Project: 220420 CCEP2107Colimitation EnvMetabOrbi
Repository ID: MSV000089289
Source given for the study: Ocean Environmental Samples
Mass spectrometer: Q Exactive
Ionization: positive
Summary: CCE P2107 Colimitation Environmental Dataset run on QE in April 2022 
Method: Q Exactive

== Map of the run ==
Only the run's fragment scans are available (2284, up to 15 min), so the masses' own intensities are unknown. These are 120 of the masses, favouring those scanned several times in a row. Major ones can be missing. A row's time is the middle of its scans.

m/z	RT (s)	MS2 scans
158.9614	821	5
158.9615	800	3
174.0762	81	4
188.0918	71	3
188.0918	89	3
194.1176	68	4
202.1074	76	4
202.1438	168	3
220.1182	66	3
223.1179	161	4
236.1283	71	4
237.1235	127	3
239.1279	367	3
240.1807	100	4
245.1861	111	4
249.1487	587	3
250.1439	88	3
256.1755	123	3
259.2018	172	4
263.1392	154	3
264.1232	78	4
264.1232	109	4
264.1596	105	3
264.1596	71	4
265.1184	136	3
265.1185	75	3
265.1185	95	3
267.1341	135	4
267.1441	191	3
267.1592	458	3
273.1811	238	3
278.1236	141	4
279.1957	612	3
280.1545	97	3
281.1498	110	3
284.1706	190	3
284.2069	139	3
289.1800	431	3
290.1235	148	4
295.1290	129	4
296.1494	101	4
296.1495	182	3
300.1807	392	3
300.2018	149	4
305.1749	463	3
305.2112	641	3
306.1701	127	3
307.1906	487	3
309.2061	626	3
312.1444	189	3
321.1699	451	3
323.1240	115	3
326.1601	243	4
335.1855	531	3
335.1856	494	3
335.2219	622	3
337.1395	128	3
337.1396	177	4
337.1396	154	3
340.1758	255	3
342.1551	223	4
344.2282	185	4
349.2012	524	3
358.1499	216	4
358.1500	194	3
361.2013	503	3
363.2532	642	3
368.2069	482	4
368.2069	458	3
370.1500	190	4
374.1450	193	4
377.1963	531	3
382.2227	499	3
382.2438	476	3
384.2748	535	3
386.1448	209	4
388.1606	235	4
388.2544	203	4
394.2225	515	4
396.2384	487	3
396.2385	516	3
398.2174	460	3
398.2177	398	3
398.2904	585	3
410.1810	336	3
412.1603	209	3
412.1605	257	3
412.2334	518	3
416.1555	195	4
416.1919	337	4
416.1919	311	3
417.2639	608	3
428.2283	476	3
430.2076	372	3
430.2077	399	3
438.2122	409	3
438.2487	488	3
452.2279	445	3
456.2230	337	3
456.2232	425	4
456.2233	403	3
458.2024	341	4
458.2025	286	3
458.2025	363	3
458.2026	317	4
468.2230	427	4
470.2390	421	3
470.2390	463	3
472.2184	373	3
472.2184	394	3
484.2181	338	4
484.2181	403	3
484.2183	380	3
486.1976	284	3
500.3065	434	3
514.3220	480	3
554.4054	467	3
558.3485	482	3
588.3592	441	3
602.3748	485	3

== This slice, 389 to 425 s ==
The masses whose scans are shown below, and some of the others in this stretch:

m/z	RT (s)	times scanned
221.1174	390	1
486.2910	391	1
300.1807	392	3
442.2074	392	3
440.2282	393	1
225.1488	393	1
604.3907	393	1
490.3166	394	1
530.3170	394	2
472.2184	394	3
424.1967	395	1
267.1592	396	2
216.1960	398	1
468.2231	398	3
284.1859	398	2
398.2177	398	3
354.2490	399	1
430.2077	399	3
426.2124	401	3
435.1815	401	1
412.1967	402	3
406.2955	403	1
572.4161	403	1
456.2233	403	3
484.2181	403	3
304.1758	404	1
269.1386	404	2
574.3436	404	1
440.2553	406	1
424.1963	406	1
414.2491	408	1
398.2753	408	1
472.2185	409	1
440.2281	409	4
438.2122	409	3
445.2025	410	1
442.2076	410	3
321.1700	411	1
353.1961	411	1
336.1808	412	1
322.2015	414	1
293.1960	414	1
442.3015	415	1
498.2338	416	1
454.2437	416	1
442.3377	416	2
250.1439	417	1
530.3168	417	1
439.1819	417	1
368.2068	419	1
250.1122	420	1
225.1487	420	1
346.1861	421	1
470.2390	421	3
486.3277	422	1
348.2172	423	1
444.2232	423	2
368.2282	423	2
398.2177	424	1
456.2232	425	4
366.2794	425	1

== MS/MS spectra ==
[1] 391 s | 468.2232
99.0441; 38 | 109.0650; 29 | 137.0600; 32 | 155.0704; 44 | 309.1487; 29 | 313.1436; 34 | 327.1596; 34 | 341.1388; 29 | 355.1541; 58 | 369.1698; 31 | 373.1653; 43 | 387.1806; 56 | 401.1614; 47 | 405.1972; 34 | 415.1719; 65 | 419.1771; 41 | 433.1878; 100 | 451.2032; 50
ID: Ion C23H34NO9+, likely [M+NH4]+ of C23H30O9; structure open. Confidence 0.92.
Peak formulas, by exact mass:
m/z 387.1806 C22H27O6+
m/z 373.1653 C21H25O6+
m/z 369.1698 C22H25O5+
m/z 355.1541 C21H23O5+
m/z 341.1388 C20H21O5+
m/z 327.1596 C20H23O4+
m/z 309.1487 C20H21O3+
m/z 155.0704 C8H11O3+
m/z 137.0600 C8H9O2+
m/z 109.0650 C7H9O+
m/z 99.0441 C5H7O2+

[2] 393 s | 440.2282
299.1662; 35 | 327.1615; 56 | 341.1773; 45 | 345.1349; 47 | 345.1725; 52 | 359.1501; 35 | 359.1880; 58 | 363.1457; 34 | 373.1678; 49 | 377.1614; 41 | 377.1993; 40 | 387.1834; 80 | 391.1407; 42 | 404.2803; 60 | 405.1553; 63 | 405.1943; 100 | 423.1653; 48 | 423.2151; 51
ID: The ion is C22H34NO8+. This scan alone may not settle the call.

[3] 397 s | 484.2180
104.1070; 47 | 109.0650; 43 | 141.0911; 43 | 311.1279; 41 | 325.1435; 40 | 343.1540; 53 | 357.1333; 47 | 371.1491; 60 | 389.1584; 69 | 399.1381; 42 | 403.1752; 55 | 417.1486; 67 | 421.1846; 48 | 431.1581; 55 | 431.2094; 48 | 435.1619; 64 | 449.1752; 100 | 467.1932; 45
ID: The ion is C23H34NO10+. Confidence 1.00.
Peak formulas, by exact mass:
m/z 467.1932 C23H31O10+ (loss of NH3)
m/z 403.1752 C22H27O7+
m/z 371.1491 C21H23O6+
m/z 357.1333 C20H21O6+
m/z 343.1540 C20H23O5+
m/z 325.1435 C20H21O4+
m/z 141.0911 C8H13O2+
m/z 109.0650 C7H9O+

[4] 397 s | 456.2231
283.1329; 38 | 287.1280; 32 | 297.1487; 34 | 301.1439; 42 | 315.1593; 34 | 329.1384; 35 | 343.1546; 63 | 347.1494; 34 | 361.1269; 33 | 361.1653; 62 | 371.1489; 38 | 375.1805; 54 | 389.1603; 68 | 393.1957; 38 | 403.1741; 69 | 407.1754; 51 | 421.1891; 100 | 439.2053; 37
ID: Ion C22H34NO9+, likely [M+NH4]+ of C22H30O9; structure open. Confidence 0.97.
Peak formulas, by exact mass:
m/z 389.1603 C21H25O7+
m/z 375.1805 C21H27O6+
m/z 371.1489 C21H23O6+
m/z 361.1653 C20H25O6+
m/z 347.1494 C19H23O6+
m/z 343.1546 C20H23O5+
m/z 329.1384 C19H21O5+
m/z 315.1593 C19H23O4+
m/z 297.1487 C19H21O3+

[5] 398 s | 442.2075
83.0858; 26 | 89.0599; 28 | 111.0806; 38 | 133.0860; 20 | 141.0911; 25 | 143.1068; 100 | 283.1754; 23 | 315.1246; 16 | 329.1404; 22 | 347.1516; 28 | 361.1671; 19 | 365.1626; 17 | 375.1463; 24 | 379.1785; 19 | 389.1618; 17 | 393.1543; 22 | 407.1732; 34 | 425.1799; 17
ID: Ion C21H32NO9+, likely [M+NH4]+ of C21H28O9; structure open.

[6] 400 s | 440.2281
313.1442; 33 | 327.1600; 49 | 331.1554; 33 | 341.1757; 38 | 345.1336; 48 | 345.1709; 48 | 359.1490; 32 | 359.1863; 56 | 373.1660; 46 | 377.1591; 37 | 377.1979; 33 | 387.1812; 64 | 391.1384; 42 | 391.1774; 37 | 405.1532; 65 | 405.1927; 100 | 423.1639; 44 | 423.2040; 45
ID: Ion C22H34NO8+, likely [M+NH4]+ of C22H30O8; structure open. Confidence 0.96.
Peak formulas, by exact mass:
m/z 387.1812 C22H27O6+ (loss of 2 H2O + NH3)
m/z 377.1591 C20H25O7+
m/z 373.1660 C21H25O6+
m/z 359.1863 C21H27O5+
m/z 359.1490 C20H23O6+
m/z 345.1709 C20H25O5+
m/z 345.1336 C19H21O6+
m/z 341.1757 C21H25O4+
m/z 331.1554 C19H23O5+
m/z 327.1600 C20H23O4+
m/z 313.1442 C19H21O4+

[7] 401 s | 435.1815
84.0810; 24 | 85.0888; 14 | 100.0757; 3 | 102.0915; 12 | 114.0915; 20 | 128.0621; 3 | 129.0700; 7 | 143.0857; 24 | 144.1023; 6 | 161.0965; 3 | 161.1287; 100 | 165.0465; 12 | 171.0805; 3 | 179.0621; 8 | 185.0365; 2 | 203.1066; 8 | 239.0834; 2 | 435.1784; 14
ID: Fragments with one fitting formula: 161.1287 C7H17N2O2+, 144.1023 C7H14NO2+, 143.0857 C11H11+, 129.0700 C10H9+, 114.0915 C6H12NO+, 102.0915 C5H12NO+, 84.0810 C5H10N+. No formula scored well. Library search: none.

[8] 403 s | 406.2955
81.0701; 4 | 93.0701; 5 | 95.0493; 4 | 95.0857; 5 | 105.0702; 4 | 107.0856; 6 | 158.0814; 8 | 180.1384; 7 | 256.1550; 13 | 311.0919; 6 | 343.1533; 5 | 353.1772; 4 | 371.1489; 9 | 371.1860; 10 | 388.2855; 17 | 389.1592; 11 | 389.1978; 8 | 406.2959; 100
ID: Ion C24H40NO4+, likely [M+H]+ of C24H39NO4; structure open. Confidence 0.80.
Peak formulas, by exact mass:
m/z 406.2959 C24H40NO4+ precursor
m/z 388.2855 C24H38NO3+ (loss of H2O)
m/z 256.1550 C13H22NO4+
m/z 180.1384 C11H18NO+
m/z 158.0814 C7H12NO3+
m/z 107.0856 C8H11+
m/z 105.0702 C8H9+
m/z 95.0857 C7H11+
m/z 95.0493 C6H7O+
m/z 93.0701 C7H9+
m/z 81.0701 C6H9+

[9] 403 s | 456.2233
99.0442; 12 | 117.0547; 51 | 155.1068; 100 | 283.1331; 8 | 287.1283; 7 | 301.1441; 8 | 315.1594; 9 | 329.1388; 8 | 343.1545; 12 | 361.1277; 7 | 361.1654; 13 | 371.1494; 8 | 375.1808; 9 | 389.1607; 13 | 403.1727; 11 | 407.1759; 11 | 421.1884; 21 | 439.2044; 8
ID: Ion C22H34NO9+, likely [M+NH4]+ of C22H30O9; structure open. Confidence 0.89.
Peak formulas, by exact mass:
m/z 389.1607 C21H25O7+
m/z 375.1808 C21H27O6+
m/z 371.1494 C21H23O6+
m/z 361.1654 C20H25O6+
m/z 361.1277 C19H21O7+
m/z 343.1545 C20H23O5+
m/z 329.1388 C19H21O5+
m/z 315.1594 C19H23O4+
m/z 155.1068 C9H15O2+
m/z 117.0547 C5H9O3+
m/z 99.0442 C5H7O2+

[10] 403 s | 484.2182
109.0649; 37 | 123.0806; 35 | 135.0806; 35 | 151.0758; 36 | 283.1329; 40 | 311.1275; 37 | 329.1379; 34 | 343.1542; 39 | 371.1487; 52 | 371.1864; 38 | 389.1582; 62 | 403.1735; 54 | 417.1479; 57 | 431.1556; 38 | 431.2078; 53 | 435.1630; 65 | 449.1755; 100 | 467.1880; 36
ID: Ion C23H34NO10+, likely [M+NH4]+ of C23H30O10; structure open. Confidence 0.91.
Peak formulas, by exact mass:
m/z 371.1864 C22H27O5+
m/z 371.1487 C21H23O6+
m/z 343.1542 C20H23O5+
m/z 151.0758 C9H11O2+
m/z 135.0806 C9H11O+
m/z 123.0806 C8H11O+
m/z 109.0649 C7H9O+

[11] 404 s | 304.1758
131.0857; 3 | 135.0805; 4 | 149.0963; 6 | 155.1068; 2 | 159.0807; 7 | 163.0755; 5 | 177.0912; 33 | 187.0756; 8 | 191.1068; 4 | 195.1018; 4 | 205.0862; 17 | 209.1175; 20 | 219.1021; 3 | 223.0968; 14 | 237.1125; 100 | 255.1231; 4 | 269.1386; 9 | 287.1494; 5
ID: Ion C14H26NO6+, likely [M+NH4]+ of C14H22O6; structure open. Confidence 0.97.
Peak formulas, by exact mass:
m/z 287.1494 C14H23O6+ (loss of NH3)
m/z 269.1386 C14H21O5+ (loss of H2O + NH3)
m/z 255.1231 C13H19O5+
m/z 237.1125 C13H17O4+
m/z 223.0968 C12H15O4+
m/z 209.1175 C12H17O3+
m/z 205.0862 C12H13O3+
m/z 195.1018 C11H15O3+
m/z 187.0756 C12H11O2+
m/z 177.0912 C11H13O2+
m/z 163.0755 C10H11O2+
m/z 159.0807 C11H11O+
m/z 149.0963 C10H13O+

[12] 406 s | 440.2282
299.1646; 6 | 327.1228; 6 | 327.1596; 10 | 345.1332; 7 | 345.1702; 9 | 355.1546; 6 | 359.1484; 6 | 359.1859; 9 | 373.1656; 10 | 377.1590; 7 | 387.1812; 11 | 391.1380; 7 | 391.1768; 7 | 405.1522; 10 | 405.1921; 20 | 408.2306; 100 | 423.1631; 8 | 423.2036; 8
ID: Ion C22H34NO8+, likely [M+NH4]+ of C22H30O8; structure open. Some main peaks are unassigned, so the spectrum may be mixed.

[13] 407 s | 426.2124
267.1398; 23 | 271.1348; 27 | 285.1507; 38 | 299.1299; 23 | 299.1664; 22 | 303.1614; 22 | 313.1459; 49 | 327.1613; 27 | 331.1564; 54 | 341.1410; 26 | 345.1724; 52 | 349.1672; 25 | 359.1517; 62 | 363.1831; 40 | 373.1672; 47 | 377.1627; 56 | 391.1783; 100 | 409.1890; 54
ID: The ion is C21H32NO8+. This scan alone may not settle the call.

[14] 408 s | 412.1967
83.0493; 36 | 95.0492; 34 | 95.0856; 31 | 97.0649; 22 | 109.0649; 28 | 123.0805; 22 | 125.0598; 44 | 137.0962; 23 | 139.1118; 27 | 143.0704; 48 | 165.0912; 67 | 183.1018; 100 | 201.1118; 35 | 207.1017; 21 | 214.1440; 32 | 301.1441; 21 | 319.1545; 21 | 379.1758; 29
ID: The ion is C20H30NO8+. This scan alone may not settle the call. Confidence 0.96.
Peak formulas, by exact mass:
m/z 319.1545 C18H23O5+ (loss of C2H7NO3)
m/z 301.1441 C18H21O4+
m/z 214.1440 C11H20NO3+
m/z 207.1017 C12H15O3+
m/z 201.1118 C10H17O4+
m/z 183.1018 C10H15O3+
m/z 165.0912 C10H13O2+
m/z 143.0704 C7H11O3+
m/z 139.1118 C9H15O+
m/z 137.0962 C9H13O+
m/z 125.0598 C7H9O2+
m/z 123.0805 C8H11O+
m/z 109.0649 C7H9O+
m/z 97.0649 C6H9O+
m/z 95.0856 C7H11+
m/z 95.0492 C6H7O+
m/z 83.0493 C5H7O+

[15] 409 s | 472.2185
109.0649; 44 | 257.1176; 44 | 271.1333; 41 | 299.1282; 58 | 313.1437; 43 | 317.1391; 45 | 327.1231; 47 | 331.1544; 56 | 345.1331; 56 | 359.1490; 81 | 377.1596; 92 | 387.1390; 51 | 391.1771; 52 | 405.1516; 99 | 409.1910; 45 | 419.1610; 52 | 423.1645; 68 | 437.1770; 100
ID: The ion is C22H34NO10+. Confidence 1.00.
Peak formulas, by exact mass:
m/z 423.1645 C21H27O9+
m/z 377.1596 C20H25O7+
m/z 359.1490 C20H23O6+
m/z 345.1331 C19H21O6+
m/z 331.1544 C19H23O5+
m/z 327.1231 C19H19O5+
m/z 313.1437 C19H21O4+
m/z 257.1176 C16H17O3+
m/z 109.0649 C7H9O+

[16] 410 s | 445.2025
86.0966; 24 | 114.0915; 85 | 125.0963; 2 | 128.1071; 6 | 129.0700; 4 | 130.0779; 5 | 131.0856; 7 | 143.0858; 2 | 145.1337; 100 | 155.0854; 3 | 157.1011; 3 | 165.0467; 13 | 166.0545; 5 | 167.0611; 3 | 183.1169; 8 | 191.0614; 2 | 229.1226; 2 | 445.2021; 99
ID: Fragments with one fitting formula: 145.1337 C7H17N2O+, 131.0856 C10H11+, 128.1071 C7H14NO+, 114.0915 C6H12NO+, 86.0966 C5H12N+. No formula scored well. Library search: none.

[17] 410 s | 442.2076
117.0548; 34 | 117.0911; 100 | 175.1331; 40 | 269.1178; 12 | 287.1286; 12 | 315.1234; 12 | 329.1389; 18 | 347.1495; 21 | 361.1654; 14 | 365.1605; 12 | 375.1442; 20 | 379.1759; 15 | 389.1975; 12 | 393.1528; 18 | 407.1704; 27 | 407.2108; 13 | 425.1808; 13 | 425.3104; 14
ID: Ion C21H32NO9+, likely [M+NH4]+ of C21H28O9; structure open. Confidence 0.88.
Peak formulas, by exact mass:
m/z 425.1808 C21H29O9+ (loss of NH3)
m/z 407.1704 C21H27O8+ (loss of H2O + NH3)
m/z 379.1759 C20H27O7+ (loss of CH5NO2)
m/z 375.1442 C20H23O7+
m/z 365.1605 C19H25O7+ (loss of C2H7NO2)
m/z 361.1654 C20H25O6+
m/z 347.1495 C19H23O6+
m/z 329.1389 C19H21O5+
m/z 315.1234 C18H19O5+
m/z 175.1331 C9H19O3+
m/z 117.0911 C6H13O2+
m/z 117.0548 C5H9O3+

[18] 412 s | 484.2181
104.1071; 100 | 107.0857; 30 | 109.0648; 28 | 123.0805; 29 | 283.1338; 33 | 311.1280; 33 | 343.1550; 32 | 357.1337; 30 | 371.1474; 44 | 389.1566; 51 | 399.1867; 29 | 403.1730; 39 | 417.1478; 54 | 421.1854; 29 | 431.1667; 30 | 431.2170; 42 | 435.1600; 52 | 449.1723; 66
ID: Tentative composition C23H34NO10+. Confidence 0.84.
Peak formulas, by exact mass:
m/z 421.1854 C22H29O8+ (loss of CH5NO2)
m/z 357.1337 C20H21O6+
m/z 343.1550 C20H23O5+
m/z 123.0805 C8H11O+
m/z 109.0648 C7H9O+
m/z 107.0857 C8H11+

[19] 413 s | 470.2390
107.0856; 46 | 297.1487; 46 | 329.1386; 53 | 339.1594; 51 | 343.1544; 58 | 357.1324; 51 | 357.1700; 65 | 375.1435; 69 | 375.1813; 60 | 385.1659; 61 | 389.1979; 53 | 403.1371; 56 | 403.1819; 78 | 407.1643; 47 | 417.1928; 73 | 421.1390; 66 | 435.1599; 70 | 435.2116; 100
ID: Ion C23H36NO9+, likely [M+NH4]+ of C23H32O9; structure open.

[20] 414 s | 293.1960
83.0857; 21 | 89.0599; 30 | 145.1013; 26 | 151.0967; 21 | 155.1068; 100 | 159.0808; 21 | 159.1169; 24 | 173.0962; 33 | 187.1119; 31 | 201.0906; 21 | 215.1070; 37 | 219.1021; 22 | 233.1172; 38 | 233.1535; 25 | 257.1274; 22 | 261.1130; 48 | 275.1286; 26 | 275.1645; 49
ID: Ion C14H29O6+, likely [M+H]+ of C14H28O6; structure open. Confidence 0.86.
Peak formulas, by exact mass:
m/z 159.1169 C12H15+
m/z 159.0808 C11H11O+
m/z 155.1068 C9H15O2+
m/z 151.0967 C6H15O4+
m/z 145.1013 C11H13+
m/z 89.0599 C4H9O2+
m/z 83.0857 C6H11+

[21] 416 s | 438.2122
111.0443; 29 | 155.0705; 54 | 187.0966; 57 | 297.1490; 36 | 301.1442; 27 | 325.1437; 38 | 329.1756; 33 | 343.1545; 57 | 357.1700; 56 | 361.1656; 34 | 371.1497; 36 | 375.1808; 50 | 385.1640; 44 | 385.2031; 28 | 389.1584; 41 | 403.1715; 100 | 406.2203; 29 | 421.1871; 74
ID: Ion C22H32NO8+, likely [M+NH4]+ of C22H28O8; structure open. Confidence 0.97.
Peak formulas, by exact mass:
m/z 421.1871 C22H29O8+ (loss of NH3)
m/z 385.1640 C22H25O6+ (loss of 2 H2O + NH3)
m/z 375.1808 C21H27O6+ (loss of CH5NO2)
m/z 371.1497 C21H23O6+
m/z 361.1656 C20H25O6+ (loss of C2H7NO2)
m/z 357.1700 C21H25O5+
m/z 343.1545 C20H23O5+
m/z 329.1756 C20H25O4+
m/z 325.1437 C20H21O4+
m/z 301.1442 C18H21O4+
m/z 297.1490 C19H21O3+
m/z 187.0966 C9H15O4+
m/z 155.0705 C8H11O3+
m/z 111.0443 C6H7O2+

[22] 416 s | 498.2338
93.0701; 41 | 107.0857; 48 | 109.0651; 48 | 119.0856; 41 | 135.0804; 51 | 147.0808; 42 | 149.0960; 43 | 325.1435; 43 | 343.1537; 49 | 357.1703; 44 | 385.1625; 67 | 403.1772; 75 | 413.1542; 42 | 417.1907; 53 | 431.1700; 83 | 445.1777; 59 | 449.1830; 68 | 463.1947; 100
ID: Ion C24H36NO10+, likely [M+NH4]+ of C24H32O10; structure open. Confidence 0.97.
Peak formulas, by exact mass:
m/z 431.1700 C23H27O8+
m/z 417.1907 C23H29O7+
m/z 357.1703 C21H25O5+
m/z 149.0960 C10H13O+
m/z 147.0808 C10H11O+
m/z 135.0804 C9H11O+
m/z 119.0856 C9H11+
m/z 109.0651 C7H9O+
m/z 107.0857 C8H11+
m/z 93.0701 C7H9+

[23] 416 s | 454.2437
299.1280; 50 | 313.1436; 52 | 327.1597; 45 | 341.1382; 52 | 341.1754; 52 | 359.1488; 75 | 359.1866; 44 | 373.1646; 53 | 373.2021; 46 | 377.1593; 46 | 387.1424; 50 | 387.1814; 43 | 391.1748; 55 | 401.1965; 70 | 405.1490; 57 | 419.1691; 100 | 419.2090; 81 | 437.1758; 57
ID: Ion C23H36NO8+, likely [M+NH4]+ of C23H32O8; structure open. Confidence 0.95.
Peak formulas, by exact mass:
m/z 401.1965 C23H29O6+ (loss of 2 H2O + NH3)
m/z 391.1748 C21H27O7+
m/z 387.1814 C22H27O6+
m/z 377.1593 C20H25O7+
m/z 373.2021 C22H29O5+
m/z 373.1646 C21H25O6+
m/z 359.1866 C21H27O5+
m/z 359.1488 C20H23O6+
m/z 341.1754 C21H25O4+
m/z 341.1382 C20H21O5+
m/z 327.1597 C20H23O4+

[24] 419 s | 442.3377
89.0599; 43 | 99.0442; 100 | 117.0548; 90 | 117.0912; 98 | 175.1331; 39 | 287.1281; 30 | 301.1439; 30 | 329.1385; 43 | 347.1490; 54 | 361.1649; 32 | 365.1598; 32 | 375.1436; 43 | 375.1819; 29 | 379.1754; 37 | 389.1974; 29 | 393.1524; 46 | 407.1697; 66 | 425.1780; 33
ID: Tentatively PPG (7), CC(O)COC(C)COC(C)COC(C)COC(C)COC(C)COC(C)CO or a related isomer (C21H44O8, [M+NH4]+). Some main peaks are unassigned, so the spectrum may be mixed.

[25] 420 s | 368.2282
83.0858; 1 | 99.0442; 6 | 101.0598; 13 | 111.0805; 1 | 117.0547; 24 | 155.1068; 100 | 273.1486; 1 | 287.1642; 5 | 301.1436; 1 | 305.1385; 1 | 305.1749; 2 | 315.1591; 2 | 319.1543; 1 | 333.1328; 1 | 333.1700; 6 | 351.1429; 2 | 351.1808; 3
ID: Ion C16H34NO8+, likely [M+NH4]+ of C16H30O8; structure open. Confidence 0.88.
Peak formulas, by exact mass:
m/z 155.1068 C9H15O2+
m/z 117.0547 C5H9O3+
m/z 101.0598 C5H9O2+
m/z 99.0442 C5H7O2+

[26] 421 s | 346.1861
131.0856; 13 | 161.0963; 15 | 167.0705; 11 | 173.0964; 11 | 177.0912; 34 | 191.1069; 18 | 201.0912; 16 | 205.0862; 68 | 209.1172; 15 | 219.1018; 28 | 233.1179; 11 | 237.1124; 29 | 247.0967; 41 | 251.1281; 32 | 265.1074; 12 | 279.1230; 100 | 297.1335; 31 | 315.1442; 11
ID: Ion C16H28NO7+, likely [M+NH4]+ of C16H24O7; structure open. Confidence 0.99.
Peak formulas, by exact mass:
m/z 315.1442 C15H23O7+ (loss of CH5N)
m/z 297.1335 C15H21O6+
m/z 279.1230 C15H19O5+
m/z 265.1074 C14H17O5+
m/z 251.1281 C14H19O4+
m/z 247.0967 C14H15O4+
m/z 237.1124 C13H17O4+
m/z 233.1179 C14H17O3+
m/z 219.1018 C13H15O3+
m/z 209.1172 C12H17O3+
m/z 201.0912 C13H13O2+
m/z 177.0912 C11H13O2+
m/z 173.0964 C12H13O+
m/z 167.0705 C9H11O3+
m/z 161.0963 C11H13O+
m/z 131.0856 C10H11+

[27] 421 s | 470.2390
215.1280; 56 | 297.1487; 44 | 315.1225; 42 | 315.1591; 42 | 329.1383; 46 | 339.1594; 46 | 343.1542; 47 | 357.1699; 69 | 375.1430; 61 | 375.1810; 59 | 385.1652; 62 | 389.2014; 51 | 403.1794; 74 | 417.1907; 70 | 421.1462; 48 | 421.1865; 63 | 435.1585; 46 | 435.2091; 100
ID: Ion C23H36NO9+, likely [M+NH4]+ of C23H32O9; structure open. Confidence 0.94.
Peak formulas, by exact mass:
m/z 421.1865 C22H29O8+
m/z 417.1907 C23H29O7+ (loss of 2 H2O + NH3)
m/z 385.1652 C22H25O6+
m/z 375.1810 C21H27O6+
m/z 357.1699 C21H25O5+
m/z 343.1542 C20H23O5+
m/z 339.1594 C21H23O4+
m/z 215.1280 C11H19O4+

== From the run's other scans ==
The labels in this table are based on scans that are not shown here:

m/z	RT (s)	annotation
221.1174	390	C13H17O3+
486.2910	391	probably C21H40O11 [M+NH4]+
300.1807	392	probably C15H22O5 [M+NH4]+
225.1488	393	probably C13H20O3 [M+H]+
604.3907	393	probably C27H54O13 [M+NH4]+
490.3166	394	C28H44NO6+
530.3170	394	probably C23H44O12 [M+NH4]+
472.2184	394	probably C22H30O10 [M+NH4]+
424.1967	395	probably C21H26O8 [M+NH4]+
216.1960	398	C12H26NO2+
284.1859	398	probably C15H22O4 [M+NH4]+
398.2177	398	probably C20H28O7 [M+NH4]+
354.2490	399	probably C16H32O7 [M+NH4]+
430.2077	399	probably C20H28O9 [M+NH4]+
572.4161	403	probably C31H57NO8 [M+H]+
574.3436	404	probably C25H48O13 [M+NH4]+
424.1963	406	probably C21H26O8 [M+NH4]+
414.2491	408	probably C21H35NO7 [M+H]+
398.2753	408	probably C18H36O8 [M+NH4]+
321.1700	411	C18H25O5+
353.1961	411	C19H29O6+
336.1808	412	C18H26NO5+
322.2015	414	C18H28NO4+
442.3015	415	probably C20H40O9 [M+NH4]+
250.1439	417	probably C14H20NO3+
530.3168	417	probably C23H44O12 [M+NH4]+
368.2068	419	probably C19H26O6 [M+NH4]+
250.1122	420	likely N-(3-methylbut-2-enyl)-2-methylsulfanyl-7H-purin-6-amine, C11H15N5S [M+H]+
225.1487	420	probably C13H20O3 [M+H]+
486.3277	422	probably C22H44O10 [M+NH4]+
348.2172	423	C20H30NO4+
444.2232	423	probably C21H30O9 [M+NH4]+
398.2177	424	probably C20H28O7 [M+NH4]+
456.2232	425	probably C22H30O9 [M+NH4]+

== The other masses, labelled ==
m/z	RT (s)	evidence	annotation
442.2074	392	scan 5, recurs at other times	probably C21H28O9 [M+NH4]+ (perhaps background, or a peak's tail)
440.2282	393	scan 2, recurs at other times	probably C22H34NO8+ (perhaps background, or a peak's tail)
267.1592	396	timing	probably [M+H]+ of the molecule that gives 284.1859 (C15H22O4)
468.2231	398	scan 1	probably C23H30O9 [M+NH4]+
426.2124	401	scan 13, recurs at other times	probably C21H32NO8+ (perhaps background, or a peak's tail)
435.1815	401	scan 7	unknown
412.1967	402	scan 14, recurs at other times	probably C20H30NO8+ (perhaps background, or a peak's tail)
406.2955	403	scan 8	probably C24H39NO4 [M+H]+
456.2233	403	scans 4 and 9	probably C22H30O9 [M+NH4]+
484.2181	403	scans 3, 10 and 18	probably C23H30O10 [M+NH4]+
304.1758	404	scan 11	probably C14H22O6 [M+NH4]+
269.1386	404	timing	probably [M+H-H2O]+ of the molecule that gives 304.1758 (C14H22O6)
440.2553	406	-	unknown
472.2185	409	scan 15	C22H34NO10+
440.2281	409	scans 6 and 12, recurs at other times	probably C22H30O8 [M+NH4]+ (perhaps background, or a peak's tail)
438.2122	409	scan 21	probably C22H28O8 [M+NH4]+
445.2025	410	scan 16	unknown
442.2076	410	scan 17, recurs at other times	probably C21H28O9 [M+NH4]+ (perhaps background, or a peak's tail)
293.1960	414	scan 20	probably C14H28O6 [M+H]+
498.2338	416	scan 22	probably C24H32O10 [M+NH4]+
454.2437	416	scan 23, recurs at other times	probably C23H32O8 [M+NH4]+ (perhaps background, or a peak's tail)
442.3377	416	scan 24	tentatively PPG (7) or an isomer, C21H44O8 [M+NH4]+ (the spectrum may be mixed), usually a lab contaminant
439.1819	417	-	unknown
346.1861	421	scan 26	probably C16H24O7 [M+NH4]+
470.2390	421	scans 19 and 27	probably C23H32O9 [M+NH4]+
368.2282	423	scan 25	probably C16H30O8 [M+NH4]+, in a PEG-type series, so probably a contaminant
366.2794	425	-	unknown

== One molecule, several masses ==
- At 398 s, 2 masses probably come from one molecule, C15H22O4: 284.1859 [M+NH4]+ and 267.1592 [M+H]+.
- At 404 s, 2 masses probably come from one molecule, C14H22O6: 304.1758 [M+NH4]+ and 269.1386 [M+H-H2O]+.